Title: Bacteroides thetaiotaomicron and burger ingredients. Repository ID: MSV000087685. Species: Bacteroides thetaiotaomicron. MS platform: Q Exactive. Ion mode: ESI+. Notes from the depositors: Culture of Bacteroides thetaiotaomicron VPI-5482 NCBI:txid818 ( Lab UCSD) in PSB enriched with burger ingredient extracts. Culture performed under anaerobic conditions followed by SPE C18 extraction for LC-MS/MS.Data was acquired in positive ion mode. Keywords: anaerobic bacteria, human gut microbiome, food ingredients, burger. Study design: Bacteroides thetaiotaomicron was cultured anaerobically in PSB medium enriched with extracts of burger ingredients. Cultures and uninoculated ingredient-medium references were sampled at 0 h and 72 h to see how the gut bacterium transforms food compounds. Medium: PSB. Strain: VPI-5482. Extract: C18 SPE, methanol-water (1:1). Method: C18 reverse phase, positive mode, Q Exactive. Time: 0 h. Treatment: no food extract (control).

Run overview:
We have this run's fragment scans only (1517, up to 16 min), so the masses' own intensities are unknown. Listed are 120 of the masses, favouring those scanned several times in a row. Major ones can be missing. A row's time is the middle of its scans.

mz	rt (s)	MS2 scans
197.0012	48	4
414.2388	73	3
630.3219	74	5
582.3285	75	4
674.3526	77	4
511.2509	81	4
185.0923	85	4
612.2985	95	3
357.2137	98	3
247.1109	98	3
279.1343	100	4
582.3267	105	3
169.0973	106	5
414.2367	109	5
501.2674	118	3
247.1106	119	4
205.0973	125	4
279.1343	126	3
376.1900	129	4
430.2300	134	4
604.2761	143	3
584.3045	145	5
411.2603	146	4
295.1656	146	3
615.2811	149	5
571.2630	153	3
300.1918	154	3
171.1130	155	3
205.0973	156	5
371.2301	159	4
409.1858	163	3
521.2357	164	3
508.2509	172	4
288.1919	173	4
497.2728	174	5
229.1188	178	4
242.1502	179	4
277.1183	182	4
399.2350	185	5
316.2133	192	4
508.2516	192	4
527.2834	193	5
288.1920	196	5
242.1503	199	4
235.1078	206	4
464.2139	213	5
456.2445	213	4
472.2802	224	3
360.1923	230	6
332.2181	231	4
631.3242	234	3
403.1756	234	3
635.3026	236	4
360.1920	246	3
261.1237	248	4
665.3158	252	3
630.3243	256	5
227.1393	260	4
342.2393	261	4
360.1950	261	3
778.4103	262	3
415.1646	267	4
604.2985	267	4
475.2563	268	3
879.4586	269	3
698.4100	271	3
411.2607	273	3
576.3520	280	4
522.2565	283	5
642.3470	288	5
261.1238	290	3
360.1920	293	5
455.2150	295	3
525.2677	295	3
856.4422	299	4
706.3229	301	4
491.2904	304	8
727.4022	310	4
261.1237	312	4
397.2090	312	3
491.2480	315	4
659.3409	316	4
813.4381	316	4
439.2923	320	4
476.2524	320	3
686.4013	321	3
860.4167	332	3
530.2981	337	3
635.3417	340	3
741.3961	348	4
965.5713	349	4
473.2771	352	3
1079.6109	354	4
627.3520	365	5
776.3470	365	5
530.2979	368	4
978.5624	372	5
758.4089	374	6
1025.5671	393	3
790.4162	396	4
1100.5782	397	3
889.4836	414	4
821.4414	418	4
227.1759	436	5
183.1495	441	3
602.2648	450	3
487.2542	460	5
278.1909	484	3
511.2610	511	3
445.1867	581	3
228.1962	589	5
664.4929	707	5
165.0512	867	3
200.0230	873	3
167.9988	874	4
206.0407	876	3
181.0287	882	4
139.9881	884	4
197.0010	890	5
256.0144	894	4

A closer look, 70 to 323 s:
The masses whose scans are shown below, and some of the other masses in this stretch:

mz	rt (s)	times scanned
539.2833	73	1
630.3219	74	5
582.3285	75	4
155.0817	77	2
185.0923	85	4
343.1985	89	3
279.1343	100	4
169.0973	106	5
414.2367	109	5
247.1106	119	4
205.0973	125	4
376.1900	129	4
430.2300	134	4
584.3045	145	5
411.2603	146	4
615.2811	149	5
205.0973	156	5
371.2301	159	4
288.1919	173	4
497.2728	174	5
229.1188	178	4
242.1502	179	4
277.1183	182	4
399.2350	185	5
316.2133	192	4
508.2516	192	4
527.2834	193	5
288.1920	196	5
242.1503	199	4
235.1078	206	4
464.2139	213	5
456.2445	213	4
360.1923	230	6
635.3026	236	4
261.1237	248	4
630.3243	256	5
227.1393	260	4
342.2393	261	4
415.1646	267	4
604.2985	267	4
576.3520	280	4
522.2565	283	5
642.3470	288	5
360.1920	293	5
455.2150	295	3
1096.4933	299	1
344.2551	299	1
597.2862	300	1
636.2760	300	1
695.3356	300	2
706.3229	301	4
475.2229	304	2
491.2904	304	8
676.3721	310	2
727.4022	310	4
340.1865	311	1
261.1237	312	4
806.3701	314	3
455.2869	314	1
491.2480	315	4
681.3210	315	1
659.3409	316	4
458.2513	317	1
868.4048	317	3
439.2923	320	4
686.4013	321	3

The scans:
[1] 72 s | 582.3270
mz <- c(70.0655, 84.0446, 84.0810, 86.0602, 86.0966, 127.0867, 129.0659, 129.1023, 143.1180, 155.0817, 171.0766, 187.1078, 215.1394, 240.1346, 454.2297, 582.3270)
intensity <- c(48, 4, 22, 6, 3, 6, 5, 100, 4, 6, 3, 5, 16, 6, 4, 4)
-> Ion C26H44N7O8+, likely [M+H]+ of C26H43N7O8; structure open.
Peak assignments: 582.3270 = C26H44N7O8+ (precursor); 454.2297 = C20H32N5O7+ (C6H12N2O lost); 240.1346 = C11H18N3O3+; 215.1394 = C10H19N2O3+; 187.1078 = C8H15N2O3+; 155.0817 = C7H11N2O2+; 129.1023 = C6H13N2O+; 129.0659 = C5H9N2O2+; 127.0867 = C6H11N2O+; 86.0602 = C4H8NO+; 84.0810 = C5H10N+; 84.0446 = C4H6NO+; 70.0655 = C4H8N+
Candidates for C26H43N7O8 [M+H]+, with the chance of each: CC(C)C(NC(=O)C1CCCN1C(=O)C(CCCCN)NC(=O)C(CCC(N)=O)NC(=O)C1CCC(=O)N1)C(=O)O (in silico), p=0.21; other, p=0.79

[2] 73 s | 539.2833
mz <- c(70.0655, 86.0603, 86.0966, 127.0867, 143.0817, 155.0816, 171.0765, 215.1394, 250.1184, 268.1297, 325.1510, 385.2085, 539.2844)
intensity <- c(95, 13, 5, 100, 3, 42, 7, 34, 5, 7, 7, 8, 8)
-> Ion C24H39N6O8+, likely [M+H]+ of C24H38N6O8; structure open. Class: Polypeptides.
Peak assignments: 539.2844 = C24H39N6O8+ (precursor); 385.2085 = C17H29N4O6+ (C7H10N2O2 lost); 325.1510 = C14H21N4O5+; 268.1297 = C12H18N3O4+; 250.1184 = C12H16N3O3+; 215.1394 = C10H19N2O3+; 171.0765 = C7H11N2O3+; 155.0816 = C7H11N2O2+; 127.0867 = C6H11N2O+; 86.0966 = C5H12N+; 86.0603 = C4H8NO+; 70.0655 = C4H8N+
Candidates for C24H38N6O8 [M+H]+, with the chance of each: CC(C)C(NC(=O)C1CCCN1C(=O)CNC(=O)C1CC(O)CN1C(=O)C1CCCN1C(=O)CN)C(=O)O (in silico), p=0.15; other, p=0.85

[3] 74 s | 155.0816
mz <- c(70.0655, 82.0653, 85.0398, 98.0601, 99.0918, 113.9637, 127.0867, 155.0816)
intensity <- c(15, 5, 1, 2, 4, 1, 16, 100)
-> The ion is C7H11N2O2+. Class: Carboxylic acids and derivatives. Possibly formed in the source.
Peak assignments: 155.0816 = C7H11N2O2+ (precursor); 127.0867 = C6H11N2O+ (CO lost); 99.0918 = C5H11N2+ (C2O2 lost); 98.0601 = C5H8NO+ (C2H3NO lost); 82.0653 = C5H8N+ (C2H3NO2 lost); 70.0655 = C4H8N+ (C3H3NO2 lost)

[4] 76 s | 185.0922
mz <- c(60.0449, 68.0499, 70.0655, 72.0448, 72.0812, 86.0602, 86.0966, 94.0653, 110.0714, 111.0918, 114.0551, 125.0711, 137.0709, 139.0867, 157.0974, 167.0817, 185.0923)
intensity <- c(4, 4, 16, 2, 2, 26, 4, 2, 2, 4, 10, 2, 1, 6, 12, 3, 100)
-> The ion is C8H13N2O3+. Class: Carboxylic acids and derivatives.
Peak assignments: 185.0923 = C8H13N2O3+ (precursor); 167.0817 = C8H11N2O2+ (H2O lost); 157.0974 = C7H13N2O2+ (CO lost); 139.0867 = C7H11N2O+ (CH2O2 lost); 137.0709 = C7H9N2O+ (CH4O2 lost); 125.0711 = C6H9N2O+ (C2H4O2 lost); 114.0551 = C5H8NO2+ (C3H5NO lost); 111.0918 = C6H11N2+ (C2H2O3 lost); 94.0653 = C6H8N+ (C2H5NO3 lost); 86.0966 = C5H12N+ (C3HNO3 lost); 86.0602 = C4H8NO+ (C4H5NO2 lost); 72.0812 = C4H10N+ (C4H3NO3 lost); 72.0448 = C3H6NO+ (C5H7NO2 lost); 70.0655 = C4H8N+ (C4H5NO3 lost); 68.0499 = C4H6N+ (C4H7NO3 lost); 60.0449 = C2H6NO+ (C6H7NO2 lost)
Candidates for C8H12N2O3 [M+H]+, with the chance of each: S,R,R-cyclo(Ala, OHPro), CC1N=C(O)C2CC(O)CN2C1=O, p=0.23; O=C1NC(CO)C(=O)N2CCCC12, p=0.04; other, p=0.73

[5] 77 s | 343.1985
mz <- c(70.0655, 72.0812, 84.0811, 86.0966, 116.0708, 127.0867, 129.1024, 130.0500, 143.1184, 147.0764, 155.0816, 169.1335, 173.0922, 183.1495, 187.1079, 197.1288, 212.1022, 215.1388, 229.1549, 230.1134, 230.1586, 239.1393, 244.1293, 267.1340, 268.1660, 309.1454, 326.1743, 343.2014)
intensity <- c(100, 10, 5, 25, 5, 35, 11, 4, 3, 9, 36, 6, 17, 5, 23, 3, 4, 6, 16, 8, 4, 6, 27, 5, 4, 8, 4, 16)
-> Ion C15H27N4O5+, likely [M+H]+ of C15H26N4O5; structure open.
Peak assignments: 343.2014 = C15H27N4O5+ (precursor); 268.1660 = C13H22N3O3+ (C2H5NO2 lost); 267.1340 = C13H19N2O4+ (C2H8N2O lost); 244.1293 = C10H18N3O4+ (C5H9NO lost); 239.1393 = C12H19N2O3+ (C3H8N2O2 lost); 230.1134 = C9H16N3O4+ (C6H11NO lost); 229.1549 = C11H21N2O3+ (C4H6N2O2 lost); 215.1388 = C10H19N2O3+ (C5H8N2O2 lost); 212.1022 = C9H14N3O3+ (C6H13NO2 lost); 187.1079 = C8H15N2O3+ (C7H12N2O2 lost); 183.1495 = C10H19N2O+ (C5H8N2O4 lost); 173.0922 = C7H13N2O3+ (C8H14N2O2 lost); 169.1335 = C9H17N2O+ (C6H10N2O4 lost); 155.0816 = C7H11N2O2+ (C8H16N2O3 lost); 147.0764 = C5H11N2O3+ (C10H16N2O2 lost); 129.1024 = C6H13N2O+; 127.0867 = C6H11N2O+; 116.0708 = C5H10NO2+; 86.0966 = C5H12N+; 84.0811 = C5H10N+; 72.0812 = C4H10N+; 70.0655 = C4H8N+

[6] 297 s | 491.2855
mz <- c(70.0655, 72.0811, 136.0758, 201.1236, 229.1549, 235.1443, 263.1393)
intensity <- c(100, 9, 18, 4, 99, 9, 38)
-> Ion formula probably C25H39N4O6+.
Peak assignments: 263.1393 = C14H19N2O3+; 235.1443 = C13H19N2O2+; 229.1549 = C11H21N2O3+; 136.0758 = C8H10NO+; 72.0811 = C4H10N+; 70.0655 = C4H8N+

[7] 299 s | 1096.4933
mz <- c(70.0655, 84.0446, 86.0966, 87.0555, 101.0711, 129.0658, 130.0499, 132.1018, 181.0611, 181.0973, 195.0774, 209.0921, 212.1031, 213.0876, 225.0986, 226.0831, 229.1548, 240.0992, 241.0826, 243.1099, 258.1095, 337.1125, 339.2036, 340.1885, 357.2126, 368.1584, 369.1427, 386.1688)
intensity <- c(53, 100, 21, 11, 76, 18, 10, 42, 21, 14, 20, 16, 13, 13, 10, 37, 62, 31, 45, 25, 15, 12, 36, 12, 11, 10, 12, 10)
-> Fragments with one fitting formula: 132.1018 C6H14NO2+, 130.0499 C5H8NO3+, 129.0658 C5H9N2O2+, 101.0711 C4H9N2O+, 87.0555 C3H7N2O+, 86.0966 C5H12N+, 84.0446 C4H6NO+, 70.0655 C4H8N+.

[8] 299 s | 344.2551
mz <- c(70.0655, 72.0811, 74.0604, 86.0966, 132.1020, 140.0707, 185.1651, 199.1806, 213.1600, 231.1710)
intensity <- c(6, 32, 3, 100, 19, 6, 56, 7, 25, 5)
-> Ion C17H34N3O4+, likely [M+H]+ of C17H33N3O4; structure open. Class: Polypeptides.
Peak assignments: 231.1710 = C11H23N2O3+ (C6H11NO lost); 213.1600 = C11H21N2O2+ (C6H13NO2 lost); 199.1806 = C11H23N2O+ (C6H11NO3 lost); 185.1651 = C10H21N2O+ (C7H13NO3 lost); 140.0707 = C7H10NO2+; 132.1020 = C6H14NO2+; 86.0966 = C5H12N+; 72.0811 = C4H10N+; 70.0655 = C4H8N+
Candidates for C17H33N3O4 [M+H]+, with the chance of each: Val-Ile-Ile, CCC(C)C(NC(=O)C(NC(=O)C(N)C(C)C)C(C)CC)C(=O)O, p=0.06; Val-Ile-Leu, CCC(C)C(NC(=O)C(N)C(C)C)C(=O)NC(CC(C)C)C(=O)O, p=0.04; Val-Leu-Ile, CCC(C)C(NC(=O)C(CC(C)C)NC(=O)C(N)C(C)C)C(=O)O, p=0.03; other, p=0.87

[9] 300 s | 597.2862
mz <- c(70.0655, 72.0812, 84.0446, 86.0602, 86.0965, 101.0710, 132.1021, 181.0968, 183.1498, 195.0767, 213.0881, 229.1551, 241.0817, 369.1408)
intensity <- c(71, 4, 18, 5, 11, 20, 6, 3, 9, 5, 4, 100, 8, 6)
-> Ion C26H41N6O10+, likely [M+H]+ of C26H40N6O10; structure open.
Peak assignments: 369.1408 = C15H21N4O7+; 241.0817 = C10H13N2O5+; 229.1551 = C11H21N2O3+; 195.0767 = C9H11N2O3+; 183.1498 = C10H19N2O+; 132.1021 = C6H14NO2+; 101.0710 = C4H9N2O+; 86.0965 = C5H12N+; 86.0602 = C4H8NO+; 84.0446 = C4H6NO+; 72.0812 = C4H10N+; 70.0655 = C4H8N+

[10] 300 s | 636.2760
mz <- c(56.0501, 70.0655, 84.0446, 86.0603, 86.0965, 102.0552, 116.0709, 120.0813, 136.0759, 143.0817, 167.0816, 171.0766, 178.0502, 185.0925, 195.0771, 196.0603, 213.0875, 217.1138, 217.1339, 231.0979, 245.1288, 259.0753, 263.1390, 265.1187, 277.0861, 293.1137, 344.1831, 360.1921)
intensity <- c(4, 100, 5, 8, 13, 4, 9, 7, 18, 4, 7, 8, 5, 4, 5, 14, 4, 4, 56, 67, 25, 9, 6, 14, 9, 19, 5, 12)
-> Fragments with one fitting formula: 171.0766 C7H11N2O3+, 167.0816 C8H11N2O2+, 136.0759 C8H10NO+, 120.0813 C8H10N+, 116.0709 C5H10NO2+, 86.0965 C5H12N+, 86.0603 C4H8NO+, 84.0446 C4H6NO+, 70.0655 C4H8N+.

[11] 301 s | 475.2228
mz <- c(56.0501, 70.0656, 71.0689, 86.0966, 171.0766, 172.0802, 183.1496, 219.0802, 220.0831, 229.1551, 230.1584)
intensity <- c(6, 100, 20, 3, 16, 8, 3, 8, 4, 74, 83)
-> The ion is C20H35N4O7S+. This scan alone may not settle the call.
Peak assignments: 230.1584 = C12H24NOS+; 229.1551 = C11H21N2O3+; 172.0802 = C8H14NOS+; 171.0766 = C7H11N2O3+; 70.0656 = C4H8N+; 56.0501 = C3H6N+

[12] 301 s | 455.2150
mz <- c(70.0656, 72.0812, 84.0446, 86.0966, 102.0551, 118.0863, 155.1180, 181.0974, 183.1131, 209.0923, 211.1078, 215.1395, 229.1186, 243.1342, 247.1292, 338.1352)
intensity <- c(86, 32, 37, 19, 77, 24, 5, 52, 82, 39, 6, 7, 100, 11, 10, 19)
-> Ion C20H31N4O8+, likely [M+H]+ of C20H30N4O8; structure open. Class: Polypeptides.
Peak assignments: 338.1352 = C15H20N3O6+ (C5H11NO2 lost); 247.1292 = C10H19N2O5+; 243.1342 = C11H19N2O4+; 229.1186 = C10H17N2O4+; 215.1395 = C10H19N2O3+; 211.1078 = C10H15N2O3+; 209.0923 = C10H13N2O3+; 183.1131 = C9H15N2O2+; 181.0974 = C9H13N2O2+; 155.1180 = C8H15N2O+; 118.0863 = C5H12NO2+; 102.0551 = C4H8NO2+; 86.0966 = C5H12N+; 84.0446 = C4H6NO+; 72.0812 = C4H10N+; 70.0656 = C4H8N+
Candidates for C20H32N4O9 [M+H-H2O]+, with the chance of each: CC(C)C(NC(=O)C(CCC(=O)O)NC(=O)C1CCCN1C(=O)C(N)CCC(=O)O)C(=O)O (in silico), p=0.10; other, p=0.90

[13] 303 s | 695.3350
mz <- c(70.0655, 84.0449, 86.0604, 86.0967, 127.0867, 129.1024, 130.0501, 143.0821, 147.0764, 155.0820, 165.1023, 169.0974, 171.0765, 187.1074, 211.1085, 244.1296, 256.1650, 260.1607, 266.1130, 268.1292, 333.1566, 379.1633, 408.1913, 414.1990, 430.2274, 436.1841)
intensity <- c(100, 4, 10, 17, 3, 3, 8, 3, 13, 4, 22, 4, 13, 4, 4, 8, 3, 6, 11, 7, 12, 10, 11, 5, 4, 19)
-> Ion formula probably C30H47N8O11+.
Peak assignments: 436.1841 = C19H26N5O7+; 408.1913 = C23H26N3O4+; 379.1633 = C18H19N8O2+; 268.1292 = C12H18N3O4+; 266.1130 = C12H16N3O4+; 260.1607 = C11H22N3O4+; 244.1296 = C10H18N3O4+; 187.1074 = C8H15N2O3+; 171.0765 = C7H11N2O3+; 165.1023 = C9H13N2O+; 147.0764 = C5H11N2O3+; 130.0501 = C5H8NO3+; 86.0967 = C5H12N+; 86.0604 = C4H8NO+; 84.0449 = C4H6NO+; 70.0655 = C4H8N+

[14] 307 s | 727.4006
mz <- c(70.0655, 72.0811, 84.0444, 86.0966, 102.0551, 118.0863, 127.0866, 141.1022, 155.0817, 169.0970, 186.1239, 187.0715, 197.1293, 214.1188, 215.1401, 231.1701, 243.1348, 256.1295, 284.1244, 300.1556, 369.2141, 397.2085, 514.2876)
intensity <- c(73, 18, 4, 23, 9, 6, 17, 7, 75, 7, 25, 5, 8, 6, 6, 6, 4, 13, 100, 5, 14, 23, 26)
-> Ion formula probably C32H55N8O11+.
Peak assignments: 514.2876 = C23H40N5O8+; 300.1556 = C13H22N3O5+; 284.1244 = C12H18N3O5+; 256.1295 = C11H18N3O4+; 231.1701 = C11H23N2O3+; 215.1401 = C10H19N2O3+; 214.1188 = C9H16N3O3+; 197.1293 = C10H17N2O2+; 187.0715 = C7H11N2O4+; 186.1239 = C8H16N3O2+; 169.0970 = C8H13N2O2+; 155.0817 = C7H11N2O2+; 141.1022 = C7H13N2O+; 127.0866 = C6H11N2O+; 118.0863 = C5H12NO2+; 102.0551 = C4H8NO2+; 86.0966 = C5H12N+; 72.0811 = C4H10N+; 70.0655 = C4H8N+

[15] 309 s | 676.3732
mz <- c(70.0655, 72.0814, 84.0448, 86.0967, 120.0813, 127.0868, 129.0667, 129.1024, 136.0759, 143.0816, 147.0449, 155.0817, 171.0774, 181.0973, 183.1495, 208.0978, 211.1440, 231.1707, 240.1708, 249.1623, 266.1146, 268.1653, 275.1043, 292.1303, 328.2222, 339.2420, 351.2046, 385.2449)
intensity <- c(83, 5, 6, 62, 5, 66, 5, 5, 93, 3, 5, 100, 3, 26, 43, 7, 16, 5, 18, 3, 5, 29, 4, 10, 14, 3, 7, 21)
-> Fragments with one fitting formula: 155.0817 C7H11N2O2+, 136.0759 C8H10NO+, 129.1024 C6H13N2O+, 127.0868 C6H11N2O+, 120.0813 C8H10N+, 86.0967 C5H12N+, 84.0448 C4H6NO+, 72.0814 C4H10N+, 70.0655 C4H8N+.

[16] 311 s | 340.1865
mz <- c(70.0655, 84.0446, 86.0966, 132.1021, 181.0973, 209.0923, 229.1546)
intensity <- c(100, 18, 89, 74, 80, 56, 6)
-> [M+H]+ of C16H25N3O5; a weak lead is CCC(C)C(NC(=O)C1CCC(=O)N1)C(=O)N1CCCC1C(=O)O or something close to it.
Peak assignments: 229.1546 = C11H21N2O3+ (C5H5NO2 lost); 209.0923 = C10H13N2O3+ (C6H13NO2 lost); 181.0973 = C9H13N2O2+ (C7H13NO3 lost); 132.1021 = C6H14NO2+; 86.0966 = C5H12N+; 84.0446 = C4H6NO+; 70.0655 = C4H8N+
Candidates for C16H25N3O5 [M+H]+, with the chance of each: CCC(C)C(NC(=O)C1CCC(=O)N1)C(=O)N1CCCC1C(=O)O, p=0.06; CC(C)CC(NC(=O)C1CCCN1C(=O)C1CCC(=O)N1)C(=O)O (in silico), p=0.03; CCC(C)C(NC(=O)C1CCCN1C(=O)C1CCC(=O)N1)C(=O)O (in silico), p=0.03; other, p=0.88

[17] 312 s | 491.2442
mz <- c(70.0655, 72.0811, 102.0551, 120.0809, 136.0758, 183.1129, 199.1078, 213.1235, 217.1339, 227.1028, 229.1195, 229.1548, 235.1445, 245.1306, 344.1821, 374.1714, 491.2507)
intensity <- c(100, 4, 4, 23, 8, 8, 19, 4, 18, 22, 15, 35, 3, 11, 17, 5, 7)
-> Fragments with one fitting formula: 136.0758 C8H10NO+, 120.0809 C8H10N+, 70.0655 C4H8N+.

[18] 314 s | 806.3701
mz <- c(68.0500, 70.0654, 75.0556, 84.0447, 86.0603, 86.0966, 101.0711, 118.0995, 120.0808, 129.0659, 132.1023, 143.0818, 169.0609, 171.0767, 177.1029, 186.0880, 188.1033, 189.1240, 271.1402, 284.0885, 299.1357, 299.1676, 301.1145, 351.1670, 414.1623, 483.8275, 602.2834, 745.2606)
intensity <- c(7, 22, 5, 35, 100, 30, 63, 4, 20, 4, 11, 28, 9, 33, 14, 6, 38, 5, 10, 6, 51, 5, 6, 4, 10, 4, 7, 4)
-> Fragments with one fitting formula: 171.0767 C7H11N2O3+, 169.0609 C7H9N2O3+, 143.0818 C6H11N2O2+, 132.1023 C6H14NO2+, 120.0808 C8H10N+, 101.0711 C4H9N2O+, 86.0966 C5H12N+, 86.0603 C4H8NO+, 84.0447 C4H6NO+, 75.0556 C2H7N2O+, 70.0654 C4H8N+, 68.0500 C4H6N+.

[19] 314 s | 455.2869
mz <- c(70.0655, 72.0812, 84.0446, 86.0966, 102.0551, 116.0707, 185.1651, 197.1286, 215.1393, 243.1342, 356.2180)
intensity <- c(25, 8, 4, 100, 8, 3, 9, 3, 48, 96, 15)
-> Ion C22H39N4O6+, likely [M+H]+ of C22H38N4O6; structure open. Class: Carboxylic acids and derivatives.
Peak assignments: 356.2180 = C17H30N3O5+ (C5H9NO lost); 243.1342 = C11H19N2O4+; 215.1393 = C10H19N2O3+; 185.1651 = C10H21N2O+; 102.0551 = C4H8NO2+; 86.0966 = C5H12N+; 84.0446 = C4H6NO+; 72.0812 = C4H10N+; 70.0655 = C4H8N+
Candidates for C22H38N4O6 [M+H]+, with the chance of each: CCC(C)C1NC(=O)C(CCC(=O)O)NC(=O)C(C(C)CC)NC(=O)C(C(C)C)NC1=O (in silico), p=0.05; CCC(C)C1NC(=O)C(CCC(=O)O)NC(=O)C(C(C)C)NC(=O)C(C(C)CC)NC1=O (in silico), p=0.03; CCC(C)C1NC(=O)C(CCC(=O)O)NC(=O)C(CC(C)C)NC(=O)C(C(C)C)NC1=O (in silico), p=0.03; other, p=0.89

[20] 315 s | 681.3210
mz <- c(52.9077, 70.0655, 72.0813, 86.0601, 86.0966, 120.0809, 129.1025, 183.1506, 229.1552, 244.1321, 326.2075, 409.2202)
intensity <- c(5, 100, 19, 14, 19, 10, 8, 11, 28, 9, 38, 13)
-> [M+Na]+ of C32H46N6O9; a weak lead is CC(NC(=O)C(N)C(C)C)C(=O)N1CCCC1C(=O)NC(Cc1ccccc1)C(=O)N1CCCC1C(=O)NC(CCC(=O)O)C(=O)O or something close to it. Class: Carboxylic acids and derivatives. This ion alone may not settle the call.
Peak assignments: 326.2075 = C16H28N3O4+; 229.1552 = C11H21N2O3+; 129.1025 = C6H13N2O+; 120.0809 = C8H10N+; 86.0966 = C5H12N+; 86.0601 = C4H8NO+; 72.0813 = C4H10N+; 70.0655 = C4H8N+

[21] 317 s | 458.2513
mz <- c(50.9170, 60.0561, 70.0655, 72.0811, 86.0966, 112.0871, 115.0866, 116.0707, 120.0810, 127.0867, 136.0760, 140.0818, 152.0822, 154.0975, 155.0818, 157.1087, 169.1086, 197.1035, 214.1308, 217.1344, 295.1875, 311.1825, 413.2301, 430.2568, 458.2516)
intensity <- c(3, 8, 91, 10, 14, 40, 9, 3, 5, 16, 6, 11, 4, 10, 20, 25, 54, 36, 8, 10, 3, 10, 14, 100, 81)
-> Ion formula probably C22H32N7O4+. Class: Carboxylic acids and derivatives.
Peak assignments: 458.2516 = C22H32N7O4+ (precursor); 430.2568 = C21H32N7O3+ (CO lost); 413.2301 = C21H29N6O3+ (CH3NO lost); 311.1825 = C13H23N6O3+ (C9H9NO lost); 217.1344 = C13H17N2O+; 214.1308 = C8H16N5O2+; 197.1035 = C8H13N4O2+; 169.1086 = C7H13N4O+; 157.1087 = C6H13N4O+; 155.0818 = C7H11N2O2+; 154.0975 = C7H12N3O+; 140.0818 = C6H10N3O+; 136.0760 = C8H10NO+; 127.0867 = C6H11N2O+; 120.0810 = C8H10N+; 115.0866 = C5H11N2O+; 112.0871 = C5H10N3+; 86.0966 = C5H12N+; 72.0811 = C4H10N+; 70.0655 = C4H8N+
Candidates for C22H31N7O4 [M+H]+, with the chance of each: N=C(N)NCCCC1NC(=O)CNC(=O)C2CCCN2C(=O)C(Cc2ccccc2)NC1=O (in silico), p=0.08; N=C(N)NCCCC1NC(=O)C(Cc2ccccc2)NC(=O)C2CCCN2C(=O)CNC1=O (in silico), p=0.04; other, p=0.88

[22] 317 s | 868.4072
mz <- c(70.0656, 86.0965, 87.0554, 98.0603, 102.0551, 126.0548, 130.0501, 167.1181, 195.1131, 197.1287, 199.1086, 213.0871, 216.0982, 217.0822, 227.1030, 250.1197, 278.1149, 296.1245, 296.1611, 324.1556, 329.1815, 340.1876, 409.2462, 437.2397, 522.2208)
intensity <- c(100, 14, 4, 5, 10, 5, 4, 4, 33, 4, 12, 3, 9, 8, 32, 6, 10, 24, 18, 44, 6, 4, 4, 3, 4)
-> Ion C37H58N9O15+, likely [M+H]+ of C37H57N9O15; structure open. Class: Polypeptides.
Peak assignments: 324.1556 = C15H22N3O5+; 296.1245 = C13H18N3O5+; 278.1149 = C14H12N7+; 250.1197 = C12H16N3O3+; 227.1030 = C10H15N2O4+; 217.0822 = C8H13N2O5+; 216.0982 = C8H14N3O4+; 199.1086 = C9H15N2O3+; 195.1131 = C10H15N2O2+; 126.0548 = C6H8NO2+; 102.0551 = C4H8NO2+; 98.0603 = C5H8NO+; 87.0554 = C3H7N2O+; 86.0965 = C5H12N+; 70.0656 = C4H8N+

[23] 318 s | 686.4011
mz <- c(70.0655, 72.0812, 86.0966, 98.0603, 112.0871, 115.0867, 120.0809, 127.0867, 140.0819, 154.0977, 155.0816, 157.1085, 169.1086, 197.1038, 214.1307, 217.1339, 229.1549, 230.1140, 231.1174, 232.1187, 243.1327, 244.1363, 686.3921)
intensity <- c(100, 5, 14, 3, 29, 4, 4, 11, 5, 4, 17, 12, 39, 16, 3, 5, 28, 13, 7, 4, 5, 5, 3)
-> Ion formula probably C33H52N9O7+.
Peak assignments: 686.3921 = C33H52N9O7+ (precursor); 231.1174 = C18H15+; 230.1140 = C9H16N3O4+; 229.1549 = C11H21N2O3+; 217.1339 = C13H17N2O+; 197.1038 = C8H13N4O2+; 169.1086 = C7H13N4O+; 157.1085 = C6H13N4O+; 155.0816 = C7H11N2O2+; 154.0977 = C7H12N3O+; 140.0819 = C6H10N3O+; 127.0867 = C6H11N2O+; 120.0809 = C8H10N+; 115.0867 = C5H11N2O+; 112.0871 = C5H10N3+; 86.0966 = C5H12N+; 72.0812 = C4H10N+; 70.0655 = C4H8N+

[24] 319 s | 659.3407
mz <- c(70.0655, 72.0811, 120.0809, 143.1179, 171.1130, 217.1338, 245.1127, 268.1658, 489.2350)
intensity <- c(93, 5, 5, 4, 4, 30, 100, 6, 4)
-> Elutes with scan 20, and together they fit one molecule, C32H46N6O9, as [M+Na]+ there and [M+H]+ here. Likely CC(NC(=O)C(N)C(C)C)C(=O)N1CCCC1C(=O)NC(Cc1ccccc1)C(=O)N1CCCC1C(=O)NC(CCC(=O)O)C(=O)O or a close isomer (C32H46N6O9, [M+H]+). Class: Carboxylic acids and derivatives.
Peak assignments: 268.1658 = C13H22N3O3+; 245.1127 = C10H17N2O5+; 217.1338 = C13H17N2O+; 171.1130 = C8H15N2O2+; 120.0809 = C8H10N+; 72.0811 = C4H10N+; 70.0655 = C4H8N+

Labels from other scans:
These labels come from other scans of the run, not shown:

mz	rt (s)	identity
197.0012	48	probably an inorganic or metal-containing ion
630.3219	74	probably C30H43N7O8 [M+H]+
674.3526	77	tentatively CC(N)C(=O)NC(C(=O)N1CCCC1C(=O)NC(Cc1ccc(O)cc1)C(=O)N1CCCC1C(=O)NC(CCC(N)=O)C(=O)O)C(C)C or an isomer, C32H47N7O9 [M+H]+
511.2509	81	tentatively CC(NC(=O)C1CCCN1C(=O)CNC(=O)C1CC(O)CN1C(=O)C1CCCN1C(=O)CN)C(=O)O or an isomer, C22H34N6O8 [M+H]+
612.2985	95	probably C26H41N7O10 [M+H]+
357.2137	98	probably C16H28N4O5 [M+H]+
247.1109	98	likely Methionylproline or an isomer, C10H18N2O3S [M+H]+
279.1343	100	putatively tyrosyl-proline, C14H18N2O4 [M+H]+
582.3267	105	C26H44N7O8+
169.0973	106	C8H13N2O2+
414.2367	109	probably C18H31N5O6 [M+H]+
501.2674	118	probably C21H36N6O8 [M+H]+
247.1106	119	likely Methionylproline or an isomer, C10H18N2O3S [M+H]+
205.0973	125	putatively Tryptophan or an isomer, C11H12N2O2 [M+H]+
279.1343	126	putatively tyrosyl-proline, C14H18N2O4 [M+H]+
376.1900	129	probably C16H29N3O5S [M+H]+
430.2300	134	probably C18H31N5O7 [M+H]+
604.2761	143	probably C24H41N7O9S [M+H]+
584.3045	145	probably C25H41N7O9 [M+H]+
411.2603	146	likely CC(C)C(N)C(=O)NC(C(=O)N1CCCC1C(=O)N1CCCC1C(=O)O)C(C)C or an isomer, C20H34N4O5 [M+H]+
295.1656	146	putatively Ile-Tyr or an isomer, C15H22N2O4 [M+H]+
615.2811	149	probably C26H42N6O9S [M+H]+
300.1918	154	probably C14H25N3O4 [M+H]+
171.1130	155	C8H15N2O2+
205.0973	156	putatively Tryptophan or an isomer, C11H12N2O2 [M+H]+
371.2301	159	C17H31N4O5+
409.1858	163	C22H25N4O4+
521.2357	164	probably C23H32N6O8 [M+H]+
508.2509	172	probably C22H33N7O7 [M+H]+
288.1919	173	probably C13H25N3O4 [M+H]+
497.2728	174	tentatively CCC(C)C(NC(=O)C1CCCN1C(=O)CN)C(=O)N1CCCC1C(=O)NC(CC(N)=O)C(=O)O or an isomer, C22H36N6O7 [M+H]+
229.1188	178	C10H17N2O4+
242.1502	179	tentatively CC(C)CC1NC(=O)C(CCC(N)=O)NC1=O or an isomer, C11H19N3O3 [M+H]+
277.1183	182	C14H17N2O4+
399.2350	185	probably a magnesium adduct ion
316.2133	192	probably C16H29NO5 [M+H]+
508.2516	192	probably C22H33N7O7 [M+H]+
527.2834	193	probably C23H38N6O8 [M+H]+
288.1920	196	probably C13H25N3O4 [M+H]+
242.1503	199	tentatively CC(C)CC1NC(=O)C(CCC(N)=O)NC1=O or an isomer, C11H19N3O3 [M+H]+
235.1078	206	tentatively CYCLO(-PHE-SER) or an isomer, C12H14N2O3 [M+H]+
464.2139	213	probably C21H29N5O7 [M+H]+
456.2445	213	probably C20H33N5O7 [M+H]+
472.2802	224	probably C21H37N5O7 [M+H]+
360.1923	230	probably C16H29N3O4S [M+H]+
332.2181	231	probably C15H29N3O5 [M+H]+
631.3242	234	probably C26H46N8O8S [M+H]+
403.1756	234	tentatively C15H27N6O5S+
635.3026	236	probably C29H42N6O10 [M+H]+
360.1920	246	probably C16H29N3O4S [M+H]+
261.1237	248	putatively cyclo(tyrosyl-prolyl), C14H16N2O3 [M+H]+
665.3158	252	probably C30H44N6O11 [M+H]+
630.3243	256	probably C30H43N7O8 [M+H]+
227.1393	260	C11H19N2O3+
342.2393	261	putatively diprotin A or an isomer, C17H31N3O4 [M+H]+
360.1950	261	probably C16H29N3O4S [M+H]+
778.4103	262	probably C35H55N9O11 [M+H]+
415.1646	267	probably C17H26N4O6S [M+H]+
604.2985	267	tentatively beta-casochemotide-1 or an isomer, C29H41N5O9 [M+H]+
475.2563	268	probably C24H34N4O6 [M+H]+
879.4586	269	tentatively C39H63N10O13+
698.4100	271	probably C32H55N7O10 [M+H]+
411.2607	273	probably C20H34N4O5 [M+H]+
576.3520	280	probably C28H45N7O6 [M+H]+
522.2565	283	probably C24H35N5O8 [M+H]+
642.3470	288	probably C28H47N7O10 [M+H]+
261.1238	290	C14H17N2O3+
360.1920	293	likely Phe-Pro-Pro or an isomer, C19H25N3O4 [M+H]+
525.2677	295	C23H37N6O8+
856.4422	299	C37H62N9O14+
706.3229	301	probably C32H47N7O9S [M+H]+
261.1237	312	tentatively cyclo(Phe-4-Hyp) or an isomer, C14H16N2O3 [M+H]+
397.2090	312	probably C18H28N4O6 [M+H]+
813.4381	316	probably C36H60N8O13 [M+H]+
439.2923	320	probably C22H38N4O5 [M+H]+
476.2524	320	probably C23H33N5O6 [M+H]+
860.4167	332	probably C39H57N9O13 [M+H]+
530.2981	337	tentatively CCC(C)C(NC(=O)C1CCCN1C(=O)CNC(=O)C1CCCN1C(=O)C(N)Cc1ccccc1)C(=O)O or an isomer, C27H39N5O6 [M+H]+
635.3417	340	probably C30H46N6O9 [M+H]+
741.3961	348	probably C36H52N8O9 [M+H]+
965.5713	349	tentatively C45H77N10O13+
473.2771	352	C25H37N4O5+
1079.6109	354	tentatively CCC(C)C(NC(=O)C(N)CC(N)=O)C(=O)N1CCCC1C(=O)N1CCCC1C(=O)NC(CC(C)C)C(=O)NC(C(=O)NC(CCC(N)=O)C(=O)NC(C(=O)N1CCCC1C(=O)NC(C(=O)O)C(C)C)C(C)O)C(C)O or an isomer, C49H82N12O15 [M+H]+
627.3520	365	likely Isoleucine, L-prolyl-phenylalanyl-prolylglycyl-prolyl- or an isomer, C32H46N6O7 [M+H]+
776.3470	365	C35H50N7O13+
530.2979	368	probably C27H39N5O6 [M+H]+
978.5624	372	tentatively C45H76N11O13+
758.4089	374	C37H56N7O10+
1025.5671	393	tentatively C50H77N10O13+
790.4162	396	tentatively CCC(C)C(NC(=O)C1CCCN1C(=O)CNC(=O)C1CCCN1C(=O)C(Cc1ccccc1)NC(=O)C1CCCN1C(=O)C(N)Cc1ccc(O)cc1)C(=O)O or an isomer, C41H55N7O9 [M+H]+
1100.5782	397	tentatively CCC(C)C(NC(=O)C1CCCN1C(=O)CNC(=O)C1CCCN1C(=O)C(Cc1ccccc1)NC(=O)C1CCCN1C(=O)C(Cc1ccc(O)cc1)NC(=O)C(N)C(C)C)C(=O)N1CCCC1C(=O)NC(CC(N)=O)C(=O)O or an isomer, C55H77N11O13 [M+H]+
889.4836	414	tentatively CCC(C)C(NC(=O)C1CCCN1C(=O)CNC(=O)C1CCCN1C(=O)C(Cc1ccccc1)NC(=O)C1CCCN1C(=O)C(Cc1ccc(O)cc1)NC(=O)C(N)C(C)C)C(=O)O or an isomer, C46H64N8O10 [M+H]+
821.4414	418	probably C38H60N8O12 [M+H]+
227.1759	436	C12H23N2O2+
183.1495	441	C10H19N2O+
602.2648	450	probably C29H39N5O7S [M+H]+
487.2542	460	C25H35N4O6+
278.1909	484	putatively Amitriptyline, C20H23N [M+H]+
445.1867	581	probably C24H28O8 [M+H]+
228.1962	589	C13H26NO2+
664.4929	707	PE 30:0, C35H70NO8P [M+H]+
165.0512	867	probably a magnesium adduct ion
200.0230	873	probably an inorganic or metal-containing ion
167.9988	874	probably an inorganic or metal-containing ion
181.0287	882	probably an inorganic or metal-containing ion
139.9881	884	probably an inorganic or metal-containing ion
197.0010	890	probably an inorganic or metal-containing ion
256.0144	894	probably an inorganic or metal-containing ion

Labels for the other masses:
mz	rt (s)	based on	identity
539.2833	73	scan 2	probably C24H38N6O8 [M+H]+
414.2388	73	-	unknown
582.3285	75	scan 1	probably C26H43N7O8 [M+H]+
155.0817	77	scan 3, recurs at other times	C7H11N2O2+ (perhaps background, or a peak's tail)
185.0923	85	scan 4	C8H13N2O3+
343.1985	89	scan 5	probably C15H26N4O5 [M+H]+
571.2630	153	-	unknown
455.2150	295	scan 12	probably C20H30N4O8 [M+H]+
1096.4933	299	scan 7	unknown
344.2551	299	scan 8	probably C17H33N3O4 [M+H]+
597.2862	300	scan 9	probably C26H40N6O10 [M+H]+
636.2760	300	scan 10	unknown
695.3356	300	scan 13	tentatively C30H47N8O11+
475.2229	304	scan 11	probably C20H35N4O7S+
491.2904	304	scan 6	tentatively C25H39N4O6+
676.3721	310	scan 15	unknown
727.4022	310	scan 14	tentatively C32H55N8O11+
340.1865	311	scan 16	tentatively CCC(C)C(NC(=O)C1CCC(=O)N1)C(=O)N1CCCC1C(=O)O or an isomer, C16H25N3O5 [M+H]+
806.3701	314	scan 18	unknown
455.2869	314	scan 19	probably C22H38N4O6 [M+H]+
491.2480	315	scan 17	unknown
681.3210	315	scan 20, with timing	probably [M+Na]+ of the molecule that gives 659.3409 (C32H46N6O9)
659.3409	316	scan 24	likely CC(NC(=O)C(N)C(C)C)C(=O)N1CCCC1C(=O)NC(Cc1ccccc1)C(=O)N1CCCC1C(=O)NC(CCC(=O)O)C(=O)O or an isomer, C32H46N6O9 [M+H]+
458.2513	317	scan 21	tentatively C22H32N7O4+
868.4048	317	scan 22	probably C37H57N9O15 [M+H]+
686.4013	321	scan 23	tentatively C33H52N9O7+
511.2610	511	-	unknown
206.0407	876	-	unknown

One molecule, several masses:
- At 316 s, 2 masses probably come from one molecule, likely CC(NC(=O)C(N)C(C)C)C(=O)N1CCCC1C(=O)NC(Cc1ccccc1)C(=O)N1CCCC1C(=O)NC(CCC(=O)O)C(=O)O or an isomer (C32H46N6O9): 659.3409 [M+H]+ and 681.3210 [M+Na]+.